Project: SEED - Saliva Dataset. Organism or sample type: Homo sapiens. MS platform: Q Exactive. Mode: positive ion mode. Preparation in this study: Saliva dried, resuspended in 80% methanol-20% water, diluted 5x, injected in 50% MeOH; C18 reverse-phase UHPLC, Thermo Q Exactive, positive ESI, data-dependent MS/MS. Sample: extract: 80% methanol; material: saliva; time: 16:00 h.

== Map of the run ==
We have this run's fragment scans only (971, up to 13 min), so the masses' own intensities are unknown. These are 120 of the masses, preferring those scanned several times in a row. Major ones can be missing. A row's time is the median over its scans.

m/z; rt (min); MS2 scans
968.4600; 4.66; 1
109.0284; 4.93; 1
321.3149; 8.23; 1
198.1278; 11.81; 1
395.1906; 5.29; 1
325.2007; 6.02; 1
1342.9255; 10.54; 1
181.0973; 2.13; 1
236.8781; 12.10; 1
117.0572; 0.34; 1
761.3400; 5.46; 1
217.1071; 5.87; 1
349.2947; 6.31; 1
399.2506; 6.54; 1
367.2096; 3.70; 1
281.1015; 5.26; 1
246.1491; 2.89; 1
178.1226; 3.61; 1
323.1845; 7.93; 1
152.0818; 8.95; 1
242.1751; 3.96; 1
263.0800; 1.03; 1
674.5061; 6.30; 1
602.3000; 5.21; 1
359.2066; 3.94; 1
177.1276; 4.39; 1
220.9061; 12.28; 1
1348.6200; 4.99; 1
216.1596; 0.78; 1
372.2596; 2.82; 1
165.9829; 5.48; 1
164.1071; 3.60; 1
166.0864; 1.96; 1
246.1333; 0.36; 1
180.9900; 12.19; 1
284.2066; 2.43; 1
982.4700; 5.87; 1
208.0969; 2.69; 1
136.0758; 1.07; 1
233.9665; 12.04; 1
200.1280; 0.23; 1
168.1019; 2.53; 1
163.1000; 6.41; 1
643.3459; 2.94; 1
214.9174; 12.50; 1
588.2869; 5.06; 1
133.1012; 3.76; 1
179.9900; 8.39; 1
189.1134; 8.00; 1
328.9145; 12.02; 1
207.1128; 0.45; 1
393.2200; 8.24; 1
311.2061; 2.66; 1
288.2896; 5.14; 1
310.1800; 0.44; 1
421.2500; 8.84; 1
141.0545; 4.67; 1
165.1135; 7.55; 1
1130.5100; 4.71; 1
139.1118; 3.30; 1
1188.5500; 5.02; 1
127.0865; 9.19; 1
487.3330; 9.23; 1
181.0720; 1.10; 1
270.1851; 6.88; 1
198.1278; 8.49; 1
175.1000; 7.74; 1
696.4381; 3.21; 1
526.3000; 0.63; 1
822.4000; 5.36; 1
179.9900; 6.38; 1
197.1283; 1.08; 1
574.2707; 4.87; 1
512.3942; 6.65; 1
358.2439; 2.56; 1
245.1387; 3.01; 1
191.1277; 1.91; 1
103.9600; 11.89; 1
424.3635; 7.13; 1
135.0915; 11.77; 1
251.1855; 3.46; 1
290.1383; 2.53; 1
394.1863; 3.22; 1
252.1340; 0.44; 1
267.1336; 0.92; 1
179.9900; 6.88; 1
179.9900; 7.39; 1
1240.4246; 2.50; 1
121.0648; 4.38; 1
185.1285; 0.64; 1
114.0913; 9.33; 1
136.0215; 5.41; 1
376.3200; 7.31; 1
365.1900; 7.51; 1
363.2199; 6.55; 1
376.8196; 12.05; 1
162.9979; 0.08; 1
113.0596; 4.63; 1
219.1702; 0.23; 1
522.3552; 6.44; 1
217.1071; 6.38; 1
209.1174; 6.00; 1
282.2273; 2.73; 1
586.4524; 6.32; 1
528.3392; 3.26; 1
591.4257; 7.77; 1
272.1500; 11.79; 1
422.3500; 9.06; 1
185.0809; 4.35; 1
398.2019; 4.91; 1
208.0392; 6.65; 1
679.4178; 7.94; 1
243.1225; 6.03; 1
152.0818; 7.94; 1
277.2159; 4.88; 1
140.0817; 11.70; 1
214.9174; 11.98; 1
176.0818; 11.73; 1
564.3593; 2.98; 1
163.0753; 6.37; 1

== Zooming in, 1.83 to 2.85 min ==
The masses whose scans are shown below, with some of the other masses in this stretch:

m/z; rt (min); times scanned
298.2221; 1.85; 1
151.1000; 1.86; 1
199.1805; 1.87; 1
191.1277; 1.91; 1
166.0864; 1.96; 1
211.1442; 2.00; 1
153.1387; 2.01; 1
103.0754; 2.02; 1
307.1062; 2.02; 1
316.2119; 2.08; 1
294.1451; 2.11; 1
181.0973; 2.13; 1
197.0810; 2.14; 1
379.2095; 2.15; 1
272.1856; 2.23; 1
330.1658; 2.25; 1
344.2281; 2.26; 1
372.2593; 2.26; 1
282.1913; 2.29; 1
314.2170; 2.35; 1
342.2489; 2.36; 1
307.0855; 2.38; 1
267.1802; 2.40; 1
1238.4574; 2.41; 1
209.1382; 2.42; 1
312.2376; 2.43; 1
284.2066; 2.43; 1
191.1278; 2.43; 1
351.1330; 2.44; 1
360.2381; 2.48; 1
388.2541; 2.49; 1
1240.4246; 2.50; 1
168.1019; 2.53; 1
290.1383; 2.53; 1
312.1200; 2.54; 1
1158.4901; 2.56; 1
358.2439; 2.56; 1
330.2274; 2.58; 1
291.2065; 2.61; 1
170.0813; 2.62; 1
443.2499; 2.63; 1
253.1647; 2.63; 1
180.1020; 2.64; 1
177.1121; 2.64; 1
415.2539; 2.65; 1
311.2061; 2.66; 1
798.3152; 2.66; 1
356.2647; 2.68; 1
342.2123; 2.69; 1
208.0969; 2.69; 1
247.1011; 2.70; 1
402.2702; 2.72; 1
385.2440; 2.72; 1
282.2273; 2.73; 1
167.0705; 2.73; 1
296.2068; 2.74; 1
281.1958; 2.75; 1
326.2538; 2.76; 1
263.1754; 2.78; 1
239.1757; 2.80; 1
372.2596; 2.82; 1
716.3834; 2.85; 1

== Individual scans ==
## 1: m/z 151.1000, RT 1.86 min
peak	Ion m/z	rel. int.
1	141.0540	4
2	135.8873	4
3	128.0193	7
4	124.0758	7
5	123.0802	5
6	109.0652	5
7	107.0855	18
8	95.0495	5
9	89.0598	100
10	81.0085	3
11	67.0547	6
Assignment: Low-mass fragments fit 124.0758 C7H10NO+, 109.0652 C7H9O+, 107.0855 C8H11+. No confident formula. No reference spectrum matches.

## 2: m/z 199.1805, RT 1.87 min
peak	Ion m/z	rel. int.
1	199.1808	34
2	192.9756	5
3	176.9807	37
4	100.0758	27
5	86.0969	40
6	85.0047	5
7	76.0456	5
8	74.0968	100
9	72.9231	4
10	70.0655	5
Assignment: Composition C11H23N2O+; not identified further.
Peak assignments: 199.1808 C11H23N2O+ precursor; 100.0758 C5H10NO+ loss of C6H13N; 86.0969 C5H12N+ loss of C6H11NO; 74.0968 C4H12N+ loss of C7H11NO; 70.0655 C4H8N+ loss of C7H15NO

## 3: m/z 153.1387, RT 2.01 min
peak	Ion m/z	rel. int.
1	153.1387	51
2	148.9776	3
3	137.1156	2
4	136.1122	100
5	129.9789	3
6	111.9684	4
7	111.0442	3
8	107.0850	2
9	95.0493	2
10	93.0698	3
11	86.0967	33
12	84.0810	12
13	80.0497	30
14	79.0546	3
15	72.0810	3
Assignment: Composition C9H17N2+; not identified further.
Peak assignments: 153.1387 C9H17N2+ precursor; 136.1122 C9H14N+ loss of NH3; 86.0967 C5H12N+ loss of C4H5N; 84.0810 C5H10N+ loss of C4H7N; 80.0497 C5H6N+ loss of C4H11N

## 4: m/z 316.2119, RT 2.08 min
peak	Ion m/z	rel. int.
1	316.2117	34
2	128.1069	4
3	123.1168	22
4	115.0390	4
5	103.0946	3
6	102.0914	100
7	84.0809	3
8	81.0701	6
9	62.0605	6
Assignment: Likely formula C16H29NO5 ([M+H]+, ion C16H30NO5+). Likely class: Fatty Acyls.
Peak assignments: 316.2117 C16H30NO5+ precursor; 123.1168 C9H15+ loss of C7H15NO5; 115.0390 C5H7O3+; 102.0914 C5H12NO+; 81.0701 C6H9+; 62.0605 C2H8NO+
Chance of each structure for C16H29NO5 [M+H]+: COC(=O)CCC(=O)OCCN1C(C)(C)CC(O)CC1(C)C 11%; CC1(C)CC(OC(=O)CCCC(=O)O)CC(C)(C)N1CCO (in silico) 3%; COC(=O)CCC(=O)OC1CC(C)(C)N(CCO)C(C)(C)C1 (in silico) 3%; none of these 83%

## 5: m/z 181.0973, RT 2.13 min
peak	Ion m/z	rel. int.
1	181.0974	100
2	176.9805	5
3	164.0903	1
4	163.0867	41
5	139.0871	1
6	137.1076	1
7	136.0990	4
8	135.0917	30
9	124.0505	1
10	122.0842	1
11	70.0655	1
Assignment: Composition C9H13N2O2+; not identified further.
Peak assignments: 181.0974 C9H13N2O2+ precursor; 163.0867 C9H11N2O+ loss of H2O; 135.0917 C8H11N2+ loss of CH2O2

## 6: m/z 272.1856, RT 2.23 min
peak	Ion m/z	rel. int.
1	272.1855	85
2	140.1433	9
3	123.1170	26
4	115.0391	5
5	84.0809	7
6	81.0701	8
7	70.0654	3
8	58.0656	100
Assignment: Composition C14H26NO4+; not identified further. Likely class: Fatty Acyls.
Peak assignments: 272.1855 C14H26NO4+ precursor; 140.1433 C9H18N+ loss of C5H8O4; 123.1170 C9H15+ loss of C5H11NO4; 115.0391 C5H7O3+ loss of C9H19NO; 84.0809 C5H10N+ loss of C9H16O4; 81.0701 C6H9+ loss of C8H17NO4; 58.0656 C3H8N+

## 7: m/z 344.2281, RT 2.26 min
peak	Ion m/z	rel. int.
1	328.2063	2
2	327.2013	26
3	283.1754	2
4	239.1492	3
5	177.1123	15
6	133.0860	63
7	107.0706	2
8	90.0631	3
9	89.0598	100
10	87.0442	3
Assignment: C14H30O8, seen as [M+NH4]+; assigned to heptaethylene glycol, OCCOCCOCCOCCOCCOCCOCCO. Likely class: Organooxygen compounds.
Peak assignments: 327.2013 C14H31O8+ loss of NH3; 177.1123 C8H17O4+ from *CCOCCOCCOCCO; 133.0860 C6H13O3+ from *CCOCCOCCO; 89.0598 C4H9O2+ from *CCOCCO
Chance of each structure for C14H30O8 [M+NH4]+: heptaethylene glycol, OCCOCCOCCOCCOCCOCCOCCO 96%; none of these 4%

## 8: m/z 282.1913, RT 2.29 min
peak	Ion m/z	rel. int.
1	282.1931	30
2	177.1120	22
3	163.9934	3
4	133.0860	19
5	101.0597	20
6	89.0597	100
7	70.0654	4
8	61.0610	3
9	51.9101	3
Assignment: Likely 18-Crown-6, C1COCCOCCOCCOCCOCCO1 (C12H24O6, [M+NH4]+). Likely class: Organooxygen compounds.
Peak assignments: 282.1931 C12H28NO6+ precursor; 177.1120 C8H17O4+ loss of C4H11NO2; 133.0860 C6H13O3+ loss of C6H15NO3; 101.0597 C5H9O2+; 89.0597 C4H9O2+ loss of C8H19NO4
Chance of each structure for C12H24O6 [M+NH4]+: 18-Crown-6, C1COCCOCCOCCOCCOCCO1 78%; none of these 22%

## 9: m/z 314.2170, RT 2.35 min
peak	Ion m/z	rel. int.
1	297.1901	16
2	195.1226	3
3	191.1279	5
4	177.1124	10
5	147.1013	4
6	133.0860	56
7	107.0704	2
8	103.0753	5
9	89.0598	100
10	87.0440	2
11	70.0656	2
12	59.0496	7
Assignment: Likely formula C13H28O7 ([M+NH4]+, ion C13H32NO7+). Likely class: Organooxygen compounds.
Peak assignments: 297.1901 C13H29O7+ loss of NH3; 147.1013 C7H15O3+; 133.0860 C6H13O3+; 103.0753 C5H11O2+; 89.0598 C4H9O2+; 59.0496 C3H7O+

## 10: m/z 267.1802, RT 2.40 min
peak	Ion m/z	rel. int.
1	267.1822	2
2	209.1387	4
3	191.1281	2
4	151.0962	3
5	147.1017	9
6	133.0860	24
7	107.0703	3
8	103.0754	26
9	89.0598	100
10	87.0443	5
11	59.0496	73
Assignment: Composition C12H27O6+; not identified further. Likely class: Organooxygen compounds.
Peak assignments: 267.1822 C12H27O6+ precursor; 147.1017 C7H15O3+ loss of C5H12O3; 133.0860 C6H13O3+ loss of C6H14O3; 103.0754 C5H11O2+ loss of C7H16O4; 89.0598 C4H9O2+ loss of C8H18O4; 87.0443 C4H7O2+; 59.0496 C3H7O+

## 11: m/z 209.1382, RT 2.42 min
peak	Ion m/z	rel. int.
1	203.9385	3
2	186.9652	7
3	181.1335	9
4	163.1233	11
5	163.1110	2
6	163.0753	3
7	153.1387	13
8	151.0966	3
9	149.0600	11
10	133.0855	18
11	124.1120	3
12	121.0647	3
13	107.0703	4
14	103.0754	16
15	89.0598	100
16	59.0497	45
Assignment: Likely formula C9H20O5 ([M+H]+, ion C9H21O5+). Likely class: Organooxygen compounds.
Peak assignments: 133.0855 C6H13O3+ loss of C3H8O2; 103.0754 C5H11O2+ loss of C4H10O3; 89.0598 C4H9O2+ loss of C5H12O3; 59.0497 C3H7O+ loss of C6H14O4
Chance of each structure for C9H20O5 [M+H]+: COCCOCCOCCOCCO 19%; 3-[2-[2-(2-hydroxyethoxy)ethoxy]ethoxy]propan-1-ol, OCCCOCCOCCOCCO (in silico) 5%; 2-[2-[2-(2-hydroxyethoxy)ethoxy]ethoxy]propan-1-ol, CC(CO)OCCOCCOCCO (in silico) 3%; none of these 73%

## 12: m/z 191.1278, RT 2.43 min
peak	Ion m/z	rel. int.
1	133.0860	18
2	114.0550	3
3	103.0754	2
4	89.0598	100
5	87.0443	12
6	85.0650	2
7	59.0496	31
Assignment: Appears at about the same time as scan 11, and together they fit one molecule, C9H20O5, as [M+H]+ there and [M+H-H2O]+ here. That would make the ion C9H19O4+.
Peak assignments: 133.0860 C6H13O3+ loss of C3H6O; 89.0598 C4H9O2+ loss of C5H10O2; 87.0443 C4H7O2+ loss of C5H12O2; 59.0496 C3H7O+ loss of C6H12O3
Chance of each structure for C9H18O4 [M+H]+: 2-[2-(2-prop-1-en-2-yloxyethoxy)ethoxy]ethanol, C=C(C)OCCOCCOCCO 14%; 2,2-dimethyl-1,3,6,9-tetraoxacycloundecane, CC1(C)OCCOCCOCCO1 12%; 2-methyl-1,4,7,10-tetraoxacyclododecane, CC1COCCOCCOCCO1 4%; none of these 70%

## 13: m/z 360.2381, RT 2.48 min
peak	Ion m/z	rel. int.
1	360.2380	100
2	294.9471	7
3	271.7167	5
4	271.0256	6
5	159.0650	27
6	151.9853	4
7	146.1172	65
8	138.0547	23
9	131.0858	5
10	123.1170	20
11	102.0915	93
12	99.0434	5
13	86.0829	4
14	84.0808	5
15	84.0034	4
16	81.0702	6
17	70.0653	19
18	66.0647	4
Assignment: Likely formula C18H33NO6 ([M+H]+, ion C18H34NO6+).
Peak assignments: 360.2380 C18H34NO6+ precursor; 159.0650 C7H11O4+; 146.1172 C7H16NO2+; 138.0547 C7H8NO2+; 131.0858 C10H11+; 123.1170 C9H15+; 102.0915 C5H12NO+; 99.0434 C5H7O2+; 84.0808 C5H10N+; 81.0702 C6H9+; 70.0653 C4H8N+
Chance of each structure for C18H33NO6 [M+H]+: COC(=O)CCC(=O)OC1CC(C)(C)N(OCC(C)(C)O)C(C)(C)C1 4%; CC(C)(O)CON1C(C)(C)CC(OC(=O)CCCC(=O)O)CC1(C)C 3%; CC1(C)CC(O)CC(C)(C)N1CCOCCOC(=O)CCCC(=O)O (in silico) 3%; none of these 90%

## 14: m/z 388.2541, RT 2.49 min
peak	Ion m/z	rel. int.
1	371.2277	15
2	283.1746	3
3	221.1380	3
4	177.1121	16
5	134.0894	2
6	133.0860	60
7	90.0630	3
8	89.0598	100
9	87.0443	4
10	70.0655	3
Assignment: C16H34O9, seen as [M+NH4]+; assigned to Octaethylene glycol, OCCOCCOCCOCCOCCOCCOCCOCCO. Likely class: Organooxygen compounds.
Peak assignments: 371.2277 C16H35O9+ loss of NH3; 177.1121 C8H17O4+ from *CCOCCOCCOCCO; 133.0860 C6H13O3+ from *CCOCCOCCO; 89.0598 C4H9O2+ from *CCOCCO
Chance of each structure for C16H34O9 [M+NH4]+: Octaethylene glycol, OCCOCCOCCOCCOCCOCCOCCOCCO 90%; none of these 10%

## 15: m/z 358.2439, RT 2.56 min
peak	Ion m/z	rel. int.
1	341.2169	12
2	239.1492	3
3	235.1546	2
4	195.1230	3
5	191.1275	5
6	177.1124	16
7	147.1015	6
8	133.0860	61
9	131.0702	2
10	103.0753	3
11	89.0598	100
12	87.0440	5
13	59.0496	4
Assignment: Likely formula C15H32O8 ([M+NH4]+, ion C15H36NO8+). Likely class: Organooxygen compounds.
Peak assignments: 341.2169 C15H33O8+ loss of NH3; 191.1275 C9H19O4+; 177.1124 C8H17O4+; 147.1015 C7H15O3+; 133.0860 C6H13O3+; 89.0598 C4H9O2+; 87.0440 C4H7O2+; 59.0496 C3H7O+

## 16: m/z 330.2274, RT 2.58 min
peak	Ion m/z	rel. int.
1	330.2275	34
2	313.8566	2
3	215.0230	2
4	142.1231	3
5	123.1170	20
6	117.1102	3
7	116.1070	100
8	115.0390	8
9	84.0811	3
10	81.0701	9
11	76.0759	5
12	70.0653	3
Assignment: Likely formula C17H31NO5 ([M+H]+, ion C17H32NO5+). Likely class: Fatty Acyls.
Peak assignments: 330.2275 C17H32NO5+ precursor; 123.1170 C9H15+; 116.1070 C6H14NO+; 115.0390 C5H7O3+; 81.0701 C6H9+; 76.0759 C3H10NO+
Chance of each structure for C17H31NO5 [M+H]+: COCCN1C(C)(C)CC(OC(=O)CCCC(=O)O)CC1(C)C (in silico) 9%; COCCN1C(C)(C)CC(OC(=O)CCC(=O)OC)CC1(C)C (in silico) 6%; none of these 85%

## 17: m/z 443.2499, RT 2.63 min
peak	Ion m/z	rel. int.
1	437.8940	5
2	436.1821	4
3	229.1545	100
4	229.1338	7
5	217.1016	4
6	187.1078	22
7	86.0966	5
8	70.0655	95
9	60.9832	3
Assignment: Likely formula C20H34N4O7 ([M+H]+, ion C20H35N4O7+).
Peak assignments: 229.1545 C11H21N2O3+; 229.1338 C14H17N2O+; 187.1078 C8H15N2O3+; 86.0966 C5H12N+; 70.0655 C4H8N+
Chance of each structure for C20H34N4O7 [M+H]+: CC(C)CC(NC(=O)C1CCCN1C(=O)C(NC(=O)C(N)CC(=O)O)C(C)C)C(=O)O (in silico) 7%; CCC(C)C(NC(=O)C1CCCN1C(=O)C(NC(=O)C(N)CC(=O)O)C(C)C)C(=O)O (in silico) 4%; none of these 89%

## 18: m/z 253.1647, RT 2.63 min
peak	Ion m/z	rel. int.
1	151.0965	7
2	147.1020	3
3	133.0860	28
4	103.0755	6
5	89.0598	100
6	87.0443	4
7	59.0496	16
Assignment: Likely formula C11H24O6 ([M+H]+, ion C11H25O6+). Likely class: Organooxygen compounds.
Peak assignments: 151.0965 C6H15O4+ loss of C5H10O2; 133.0860 C6H13O3+ loss of C5H12O3; 103.0755 C5H11O2+ loss of C6H14O4; 89.0598 C4H9O2+ loss of C7H16O4; 59.0496 C3H7O+ loss of C8H18O5
Chance of each structure for C11H24O6 [M+H]+: CC(CO)OCCOCCOCCOCCO (in silico) 11%; none of these 89%

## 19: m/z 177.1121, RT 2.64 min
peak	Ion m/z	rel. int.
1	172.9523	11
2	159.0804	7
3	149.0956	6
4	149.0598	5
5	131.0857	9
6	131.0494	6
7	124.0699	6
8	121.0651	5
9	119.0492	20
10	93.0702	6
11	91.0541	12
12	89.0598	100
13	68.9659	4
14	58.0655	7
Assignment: Composition C8H17O4+; not identified further.
Peak assignments: 93.0702 C7H9+; 91.0541 C7H7+; 89.0598 C4H9O2+ loss of C4H8O2

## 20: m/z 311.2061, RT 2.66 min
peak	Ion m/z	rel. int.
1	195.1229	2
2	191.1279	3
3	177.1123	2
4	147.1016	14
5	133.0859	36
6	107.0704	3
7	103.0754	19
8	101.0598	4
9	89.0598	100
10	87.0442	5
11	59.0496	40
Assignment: Likely formula C14H30O7 ([M+H]+, ion C14H31O7+). Likely class: Organooxygen compounds.
Peak assignments: 147.1016 C7H15O3+ loss of C7H16O4; 133.0859 C6H13O3+ loss of C8H18O4; 103.0754 C5H11O2+; 89.0598 C4H9O2+; 87.0442 C4H7O2+; 59.0496 C3H7O+
Chance of each structure for C14H30O7 [M+H]+: CC(O)COC(C)COCCOCCOCCOCCO (in silico) 8%; CC(CO)OCC(C)OCCOCCOCCOCCO (in silico) 7%; CC(O)COCCOCCOCCOCCOCC(C)O (in silico) 3%; none of these 82%

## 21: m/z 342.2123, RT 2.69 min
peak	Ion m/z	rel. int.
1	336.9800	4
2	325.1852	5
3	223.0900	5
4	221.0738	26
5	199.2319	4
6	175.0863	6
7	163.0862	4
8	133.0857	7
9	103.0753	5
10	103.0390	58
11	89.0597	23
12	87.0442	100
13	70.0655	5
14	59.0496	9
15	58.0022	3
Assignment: Likely formula C14H28O8 ([M+NH4]+, ion C14H32NO8+).
Peak assignments: 325.1852 C14H29O8+ loss of NH3; 133.0857 C6H13O3+; 103.0753 C5H11O2+; 103.0390 C4H7O3+; 89.0597 C4H9O2+; 87.0442 C4H7O2+; 59.0496 C3H7O+
Chance of each structure for C14H28O8 [M+NH4]+: COCCOCCOCCOCCOCCOCC(=O)OC 19%; formylmethyl hexaethylene glycol, O=CCOCCOCCOCCOCCOCCOCCO 4%; COC(=O)CCOCCOCCOCCOCCOCCO 4%; none of these 73%

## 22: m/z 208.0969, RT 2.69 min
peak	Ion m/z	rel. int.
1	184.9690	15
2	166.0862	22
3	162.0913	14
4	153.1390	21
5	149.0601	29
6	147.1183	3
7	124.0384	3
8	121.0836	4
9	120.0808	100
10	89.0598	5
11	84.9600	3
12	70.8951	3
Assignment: C11H13NO3, [M+H]+: N-acetylphenylalanine or an isomer (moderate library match). CC(=O)NC(Cc1ccccc1)C(=O)O. (Organic acids and derivatives / Carboxylic acids and derivatives).
Peak assignments: 166.0862 C9H12NO2+ loss of C2H2O; 162.0913 C10H12NO+ loss of CH2O2; 149.0601 C9H9O2+ loss of C2H5NO; 120.0808 C8H10N+ loss of C3H4O3

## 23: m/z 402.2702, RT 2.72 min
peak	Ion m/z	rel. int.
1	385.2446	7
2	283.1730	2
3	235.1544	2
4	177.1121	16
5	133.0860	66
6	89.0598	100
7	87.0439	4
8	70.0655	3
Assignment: Likely formula C17H36O9 ([M+NH4]+, ion C17H40NO9+). Likely class: Organooxygen compounds.
Peak assignments: 385.2446 C17H37O9+ loss of NH3; 177.1121 C8H17O4+; 133.0860 C6H13O3+; 89.0598 C4H9O2+
Chance of each structure for C17H36O9 [M+NH4]+: COCCOCCOCCOCCOCCOCCOCCOCCO 23%; OCCOCCOCCOCCCOCCOCCOCCOCCO (in silico) 6%; OCCOCCOCCCOCCOCCOCCOCCOCCO (in silico) 3%; none of these 68%

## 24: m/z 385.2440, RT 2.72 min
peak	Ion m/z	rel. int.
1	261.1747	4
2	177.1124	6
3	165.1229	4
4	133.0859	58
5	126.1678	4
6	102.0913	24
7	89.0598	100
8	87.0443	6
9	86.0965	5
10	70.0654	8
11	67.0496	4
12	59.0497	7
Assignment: Comes out with scan 23, and the two masses fit one molecule, C17H36O9, as [M+NH4]+ there and [M+H]+ here. The ion is then C17H37O9+.
Peak assignments: 177.1124 C8H17O4+; 133.0859 C6H13O3+; 89.0598 C4H9O2+; 87.0443 C4H7O2+; 59.0497 C3H7O+
Chance of each structure for C17H36O9 [M+H]+: COCCOCCOCCOCCOCCOCCOCCOCCO 43%; none of these 57%

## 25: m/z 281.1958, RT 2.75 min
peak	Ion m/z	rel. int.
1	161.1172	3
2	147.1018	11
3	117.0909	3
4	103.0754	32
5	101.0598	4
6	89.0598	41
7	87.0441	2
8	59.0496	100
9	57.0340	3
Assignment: Composition C13H29O6+; not identified further. Likely class: Organooxygen compounds.
Peak assignments: 147.1018 C7H15O3+ loss of C6H14O3; 103.0754 C5H11O2+ loss of C8H18O4; 89.0598 C4H9O2+ loss of C9H20O4; 59.0496 C3H7O+

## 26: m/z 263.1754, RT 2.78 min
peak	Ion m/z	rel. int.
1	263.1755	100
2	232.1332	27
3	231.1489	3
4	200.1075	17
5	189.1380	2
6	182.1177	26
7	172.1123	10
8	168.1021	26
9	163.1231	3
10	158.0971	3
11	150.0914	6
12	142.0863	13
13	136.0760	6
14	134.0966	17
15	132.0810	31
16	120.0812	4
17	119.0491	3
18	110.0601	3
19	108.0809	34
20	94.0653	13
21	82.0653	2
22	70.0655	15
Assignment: Likely formula C15H22N2O2 ([M+H]+, ion C15H23N2O2+).
Peak assignments: 263.1755 C15H23N2O2+ precursor; 232.1332 C14H18NO2+ loss of CH5N; 231.1489 C14H19N2O+ loss of CH4O; 200.1075 C13H14NO+; 189.1380 C12H17N2+ loss of C3H6O2; 182.1177 C10H16NO2+ loss of C5H7N; 172.1123 C12H14N+ loss of C3H9NO2; 168.1021 C9H14NO2+ loss of C6H9N; 163.1231 C10H15N2+ loss of C5H8O2; 158.0971 C11H12N+ loss of C4H11NO2; 150.0914 C9H12NO+ loss of C6H11NO; 142.0863 C7H12NO2+ loss of C8H11N; 136.0760 C8H10NO+ loss of C7H13NO; 134.0966 C9H12N+ loss of C6H11NO2; 132.0810 C9H10N+ loss of C6H13NO2; 120.0812 C8H10N+ loss of C7H13NO2; 119.0491 C8H7O+ loss of C7H16N2O; 110.0601 C6H8NO+ loss of C9H15NO; 108.0809 C7H10N+ loss of C8H13NO2; 94.0653 C6H8N+ loss of C9H15NO2; 82.0653 C5H8N+ loss of C10H15NO2; 70.0655 C4H8N+ loss of C11H15NO2

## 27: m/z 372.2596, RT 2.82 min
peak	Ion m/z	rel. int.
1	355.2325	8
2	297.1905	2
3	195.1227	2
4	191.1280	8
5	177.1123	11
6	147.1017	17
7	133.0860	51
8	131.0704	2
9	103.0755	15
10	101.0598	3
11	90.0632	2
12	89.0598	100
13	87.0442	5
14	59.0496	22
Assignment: Likely formula C16H34O8 ([M+NH4]+, ion C16H38NO8+). Likely class: Organooxygen compounds.
Peak assignments: 355.2325 C16H35O8+ loss of NH3; 191.1280 C9H19O4+; 177.1123 C8H17O4+; 147.1017 C7H15O3+; 133.0860 C6H13O3+; 103.0755 C5H11O2+; 89.0598 C4H9O2+; 87.0442 C4H7O2+; 59.0496 C3H7O+
Chance of each structure for C16H34O8 [M+NH4]+: COCCOCCOCCOCCOCCOCCOCCOC 8%; CC(O)COC(C)COCCOCCOCCOCCOCCO (in silico) 6%; OCCCOCCOCCOCCOCCOCCOCCCO 4%; none of these 82%

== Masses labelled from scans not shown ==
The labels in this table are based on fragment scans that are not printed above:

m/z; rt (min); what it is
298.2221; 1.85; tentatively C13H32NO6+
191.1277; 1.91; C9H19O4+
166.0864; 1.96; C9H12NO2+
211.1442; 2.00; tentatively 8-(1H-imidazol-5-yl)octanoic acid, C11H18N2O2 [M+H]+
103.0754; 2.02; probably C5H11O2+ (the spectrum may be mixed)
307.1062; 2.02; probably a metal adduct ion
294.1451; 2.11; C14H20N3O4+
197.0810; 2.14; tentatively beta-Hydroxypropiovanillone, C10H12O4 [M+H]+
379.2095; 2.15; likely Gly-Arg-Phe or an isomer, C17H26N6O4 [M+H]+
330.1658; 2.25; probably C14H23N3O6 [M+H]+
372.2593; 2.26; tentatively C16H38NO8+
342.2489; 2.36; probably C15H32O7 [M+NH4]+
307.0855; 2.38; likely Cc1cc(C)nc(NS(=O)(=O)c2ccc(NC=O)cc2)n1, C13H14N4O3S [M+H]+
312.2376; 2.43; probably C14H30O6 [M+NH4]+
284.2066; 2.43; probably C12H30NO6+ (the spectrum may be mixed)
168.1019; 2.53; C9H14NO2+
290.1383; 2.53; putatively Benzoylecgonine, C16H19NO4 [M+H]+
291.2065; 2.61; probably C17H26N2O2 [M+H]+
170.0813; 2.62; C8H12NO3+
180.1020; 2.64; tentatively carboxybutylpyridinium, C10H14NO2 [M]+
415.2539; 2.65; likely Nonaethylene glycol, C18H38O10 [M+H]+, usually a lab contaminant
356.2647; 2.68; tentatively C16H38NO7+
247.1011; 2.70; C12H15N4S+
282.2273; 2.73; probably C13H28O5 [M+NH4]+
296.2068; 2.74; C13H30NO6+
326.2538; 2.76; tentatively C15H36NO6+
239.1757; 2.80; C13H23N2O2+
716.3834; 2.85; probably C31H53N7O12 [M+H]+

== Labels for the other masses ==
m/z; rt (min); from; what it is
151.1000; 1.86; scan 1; no label
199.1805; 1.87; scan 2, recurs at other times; C11H23N2O+ (perhaps background, or a peak's tail)
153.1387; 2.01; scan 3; C9H17N2+
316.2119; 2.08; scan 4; probably C16H29NO5 [M+H]+
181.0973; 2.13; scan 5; C9H13N2O2+
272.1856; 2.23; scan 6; C14H26NO4+
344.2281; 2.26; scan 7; heptaethylene glycol, C14H30O8 [M+NH4]+, usually a lab contaminant
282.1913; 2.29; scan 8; likely 18-Crown-6, C12H24O6 [M+NH4]+, usually a lab contaminant
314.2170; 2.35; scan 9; probably C13H28O7 [M+NH4]+
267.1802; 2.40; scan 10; C12H27O6+
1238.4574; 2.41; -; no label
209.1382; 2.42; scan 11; probably C9H20O5 [M+H]+
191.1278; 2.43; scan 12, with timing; probably [M+H-H2O]+ of the molecule that gives 209.1382 (C9H20O5)
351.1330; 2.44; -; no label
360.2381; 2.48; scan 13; probably C18H33NO6 [M+H]+
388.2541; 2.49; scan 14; Octaethylene glycol, C16H34O9 [M+NH4]+, usually a lab contaminant
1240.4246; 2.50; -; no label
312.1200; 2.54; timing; probably [M+Na]+ of the molecule that gives 290.1383 (putatively Benzoylecgonine)
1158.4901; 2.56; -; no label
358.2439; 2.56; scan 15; probably C15H32O8 [M+NH4]+
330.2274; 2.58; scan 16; probably C17H31NO5 [M+H]+
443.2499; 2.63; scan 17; probably C20H34N4O7 [M+H]+
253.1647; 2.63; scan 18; probably C11H24O6 [M+H]+
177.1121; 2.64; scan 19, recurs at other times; C8H17O4+ (perhaps background, or a peak's tail)
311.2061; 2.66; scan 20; probably C14H30O7 [M+H]+
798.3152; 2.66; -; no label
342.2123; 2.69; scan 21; probably C14H28O8 [M+NH4]+
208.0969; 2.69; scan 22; tentatively N-acetylphenylalanine or an isomer, C11H13NO3 [M+H]+
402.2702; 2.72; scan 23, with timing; probably [M+NH4]+ of the molecule that gives 385.2440 (C17H36O9)
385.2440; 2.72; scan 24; probably C17H36O9 [M+H]+
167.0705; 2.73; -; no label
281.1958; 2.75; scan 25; C13H29O6+
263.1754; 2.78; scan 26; probably C15H22N2O2 [M+H]+
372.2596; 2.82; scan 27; probably C16H34O8 [M+NH4]+

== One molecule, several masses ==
- At 2.42 min, 2 masses probably come from one molecule, C9H20O5: 209.1382 [M+H]+ and 191.1278 [M+H-H2O]+.
- At 2.53 min, 2 masses probably come from one molecule, putatively Benzoylecgonine (C16H19NO4): 290.1383 [M+H]+ and 312.1200 [M+Na]+.
- At 2.72 min, 2 masses probably come from one molecule, C17H36O9: 385.2440 [M+H]+ and 402.2702 [M+NH4]+.